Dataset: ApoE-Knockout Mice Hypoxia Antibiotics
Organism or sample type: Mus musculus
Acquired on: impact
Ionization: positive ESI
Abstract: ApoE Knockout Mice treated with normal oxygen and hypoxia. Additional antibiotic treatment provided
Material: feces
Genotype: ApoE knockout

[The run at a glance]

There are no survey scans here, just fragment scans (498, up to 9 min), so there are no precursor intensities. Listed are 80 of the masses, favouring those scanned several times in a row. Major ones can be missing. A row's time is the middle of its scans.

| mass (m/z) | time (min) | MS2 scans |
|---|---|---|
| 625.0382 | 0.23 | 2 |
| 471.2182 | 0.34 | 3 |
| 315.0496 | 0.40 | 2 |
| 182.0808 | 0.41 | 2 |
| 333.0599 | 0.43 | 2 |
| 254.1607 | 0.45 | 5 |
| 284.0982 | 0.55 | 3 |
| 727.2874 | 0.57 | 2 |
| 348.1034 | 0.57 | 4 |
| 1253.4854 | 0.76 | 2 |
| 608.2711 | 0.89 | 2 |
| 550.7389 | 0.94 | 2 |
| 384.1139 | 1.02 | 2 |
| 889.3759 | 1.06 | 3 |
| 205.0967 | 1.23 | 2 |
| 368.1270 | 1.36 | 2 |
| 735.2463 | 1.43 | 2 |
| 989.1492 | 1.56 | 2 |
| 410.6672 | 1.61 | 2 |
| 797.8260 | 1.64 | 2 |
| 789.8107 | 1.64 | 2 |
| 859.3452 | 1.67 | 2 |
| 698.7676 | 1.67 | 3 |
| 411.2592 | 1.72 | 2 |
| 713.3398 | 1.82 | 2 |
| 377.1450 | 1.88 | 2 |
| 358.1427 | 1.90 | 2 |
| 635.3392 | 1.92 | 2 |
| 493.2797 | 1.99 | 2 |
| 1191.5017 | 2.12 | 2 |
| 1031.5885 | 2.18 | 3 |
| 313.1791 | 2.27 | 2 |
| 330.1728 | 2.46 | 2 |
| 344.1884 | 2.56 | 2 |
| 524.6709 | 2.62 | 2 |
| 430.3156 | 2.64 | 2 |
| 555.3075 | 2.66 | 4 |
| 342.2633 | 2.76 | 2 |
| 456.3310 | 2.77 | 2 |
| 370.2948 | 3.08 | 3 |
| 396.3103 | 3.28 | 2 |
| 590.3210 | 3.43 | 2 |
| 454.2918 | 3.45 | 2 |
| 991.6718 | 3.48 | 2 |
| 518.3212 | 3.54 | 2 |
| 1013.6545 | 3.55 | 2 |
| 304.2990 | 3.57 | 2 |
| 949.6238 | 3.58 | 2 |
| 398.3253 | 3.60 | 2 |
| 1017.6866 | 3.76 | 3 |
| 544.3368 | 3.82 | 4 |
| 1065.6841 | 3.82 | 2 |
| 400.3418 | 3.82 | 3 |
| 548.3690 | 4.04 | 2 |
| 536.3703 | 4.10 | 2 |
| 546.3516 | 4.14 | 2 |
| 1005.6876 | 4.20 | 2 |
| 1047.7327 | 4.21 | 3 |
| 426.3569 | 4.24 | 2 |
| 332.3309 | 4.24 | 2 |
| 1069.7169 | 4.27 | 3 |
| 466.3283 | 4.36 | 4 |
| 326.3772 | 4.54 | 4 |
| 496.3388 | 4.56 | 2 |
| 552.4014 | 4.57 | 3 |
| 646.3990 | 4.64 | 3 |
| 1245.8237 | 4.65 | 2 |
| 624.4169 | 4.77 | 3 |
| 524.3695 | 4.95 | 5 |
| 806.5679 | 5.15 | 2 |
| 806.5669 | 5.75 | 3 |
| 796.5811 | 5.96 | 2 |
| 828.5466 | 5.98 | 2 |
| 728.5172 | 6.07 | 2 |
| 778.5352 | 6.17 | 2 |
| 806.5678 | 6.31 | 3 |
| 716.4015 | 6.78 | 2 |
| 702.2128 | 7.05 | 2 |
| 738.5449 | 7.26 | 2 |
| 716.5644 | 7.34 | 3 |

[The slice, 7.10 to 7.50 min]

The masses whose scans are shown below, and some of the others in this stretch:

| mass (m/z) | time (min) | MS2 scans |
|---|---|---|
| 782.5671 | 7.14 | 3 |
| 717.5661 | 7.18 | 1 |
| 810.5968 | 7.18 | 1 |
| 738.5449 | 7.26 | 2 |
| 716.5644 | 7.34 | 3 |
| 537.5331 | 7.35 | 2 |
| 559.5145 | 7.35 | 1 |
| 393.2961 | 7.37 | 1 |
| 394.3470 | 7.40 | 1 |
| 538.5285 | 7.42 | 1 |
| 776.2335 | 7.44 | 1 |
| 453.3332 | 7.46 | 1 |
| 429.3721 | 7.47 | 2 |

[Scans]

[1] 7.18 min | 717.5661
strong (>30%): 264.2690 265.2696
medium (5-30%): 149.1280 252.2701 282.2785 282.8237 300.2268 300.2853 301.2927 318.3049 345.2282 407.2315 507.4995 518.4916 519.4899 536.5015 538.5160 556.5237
Ion formula probably C40H78NO9+. The selected precursor is its M+1 isotope peak.

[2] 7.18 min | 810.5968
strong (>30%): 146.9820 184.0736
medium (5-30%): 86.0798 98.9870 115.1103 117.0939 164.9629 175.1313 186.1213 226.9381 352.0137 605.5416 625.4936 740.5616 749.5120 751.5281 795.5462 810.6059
Probably PC 38:4, C46H84NO8P, as [M+H]+. Estimated probability 0.76.
Peak assignments:
m/z 810.6059 precursor
m/z 751.5281 C43H76O8P+ loss of C3H9N
m/z 625.4936 C37H70O5P+
m/z 184.0736 C5H15NO4P+
m/z 175.1313 C9H19O3+
m/z 115.1103 C7H15O+

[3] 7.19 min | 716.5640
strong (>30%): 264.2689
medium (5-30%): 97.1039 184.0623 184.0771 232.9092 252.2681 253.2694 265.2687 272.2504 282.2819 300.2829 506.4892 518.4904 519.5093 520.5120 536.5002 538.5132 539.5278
C40H78NO9+; most likely C40H77NO9 as [M+H]+. No structure assigned. Estimated probability 0.80. Likely class: Sphingolipids.
Peak assignments:
m/z 538.5132 C34H68NO3+
m/z 536.5002 C34H66NO3+
m/z 519.5093 C35H67O2+
m/z 518.4904 C34H64NO2+
m/z 506.4892 C33H64NO2+
m/z 264.2689 C18H34N+
m/z 252.2681 C17H34N+

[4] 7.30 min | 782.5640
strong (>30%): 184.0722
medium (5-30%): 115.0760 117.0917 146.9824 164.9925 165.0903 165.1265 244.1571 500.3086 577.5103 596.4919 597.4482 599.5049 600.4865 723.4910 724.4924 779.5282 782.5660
Ion formula probably C42H82NNaO8P+. Estimated probability 0.84. Likely class: Glycerophospholipids.
Peak assignments:
m/z 782.5660 precursor
m/z 723.4910 C39H73NaO8P+ loss of C3H9N
m/z 597.4482 C31H66O8P+
m/z 165.1265 C11H17O+
m/z 165.0903 C10H13O2+
m/z 164.9925 C2H7NaO5P+

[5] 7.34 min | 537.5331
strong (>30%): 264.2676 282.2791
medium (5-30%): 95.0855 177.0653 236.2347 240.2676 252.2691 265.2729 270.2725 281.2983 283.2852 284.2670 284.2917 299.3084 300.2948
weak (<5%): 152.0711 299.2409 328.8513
Ion formula probably C34H69N2O2+. Estimated probability 0.63.
Possible structures for C34H68N2O2 [M+H]+ (probability):
N-[2-(hexadecanoylamino)ethyl]hexadecanamide, CCCCCCCCCCCCCCCC(=O)NCCNC(=O)CCCCCCCCCCCCCCC: 33%
N-(2-aminoethyl)-N-hexadecanoylhexadecanamide, CCCCCCCCCCCCCCCC(=O)N(CCN)C(=O)CCCCCCCCCCCCCCC: 4%
other: 63%
Peak assignments:
m/z 284.2917 C18H38NO+
m/z 282.2791 C18H36NO+
m/z 264.2676 C18H34N+
m/z 240.2676 C16H34N+
m/z 236.2347 C16H30N+
m/z 95.0855 C7H11+

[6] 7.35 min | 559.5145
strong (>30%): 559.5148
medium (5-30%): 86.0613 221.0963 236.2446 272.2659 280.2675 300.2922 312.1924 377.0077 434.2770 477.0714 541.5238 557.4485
Ion formula probably C34H68N2NaO2+. Another ion of the same compound would help confirm this.

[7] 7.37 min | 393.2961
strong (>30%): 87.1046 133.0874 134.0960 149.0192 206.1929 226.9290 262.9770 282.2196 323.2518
Ion formula C22H42NaO4+; adduct and structure open. A better scan would help confirm this. Much of the strong signal is not assigned to this ion.

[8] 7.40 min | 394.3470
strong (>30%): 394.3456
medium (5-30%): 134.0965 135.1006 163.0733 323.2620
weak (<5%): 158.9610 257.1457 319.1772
Ion formula C28H44N+; adduct and structure open. A better scan would help confirm this.

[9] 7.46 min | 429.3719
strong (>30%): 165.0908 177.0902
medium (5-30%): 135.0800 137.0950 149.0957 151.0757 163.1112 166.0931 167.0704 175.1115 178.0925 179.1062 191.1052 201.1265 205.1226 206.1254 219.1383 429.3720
Ion formula probably C29H49O2+. Estimated probability 0.58.
Peak assignments:
m/z 429.3720 precursor
m/z 219.1383 C14H19O2+
m/z 205.1226 C13H17O2+
m/z 201.1265 C14H17O+
m/z 191.1052 C12H15O2+
m/z 179.1062 C11H15O2+
m/z 177.0902 C11H13O2+
m/z 175.1115 C12H15O+
m/z 165.0908 C10H13O2+
m/z 163.1112 C11H15O+
m/z 149.0957 C10H13O+
m/z 137.0950 C9H13O+
m/z 135.0800 C9H11O+

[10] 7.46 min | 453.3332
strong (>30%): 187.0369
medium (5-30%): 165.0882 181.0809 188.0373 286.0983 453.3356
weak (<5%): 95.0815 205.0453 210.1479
Ion formula probably C28H46NaO3+.

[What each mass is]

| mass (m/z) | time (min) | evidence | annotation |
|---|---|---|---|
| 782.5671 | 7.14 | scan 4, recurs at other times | tentatively C42H82NNaO8P+ (perhaps background, or a peak's tail) |
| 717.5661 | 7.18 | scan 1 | perhaps an isotope peak of C40H78NO9+ |
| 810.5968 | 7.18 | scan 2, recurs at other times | likely PC 38:4, C46H84NO8P [M+H]+ (perhaps background, or a peak's tail) |
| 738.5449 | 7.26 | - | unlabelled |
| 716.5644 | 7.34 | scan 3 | probably C40H77NO9 [M+H]+ |
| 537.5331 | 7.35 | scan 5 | tentatively C34H69N2O2+ |
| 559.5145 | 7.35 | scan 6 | tentatively C34H68N2NaO2+ |
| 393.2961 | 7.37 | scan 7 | probably C22H42NaO4+ (the spectrum may be mixed) |
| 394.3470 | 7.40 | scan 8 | probably C28H44N+ |
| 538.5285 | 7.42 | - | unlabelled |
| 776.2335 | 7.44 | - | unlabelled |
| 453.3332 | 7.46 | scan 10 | tentatively C28H46NaO3+ |
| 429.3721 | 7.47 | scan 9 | tentatively C29H49O2+ |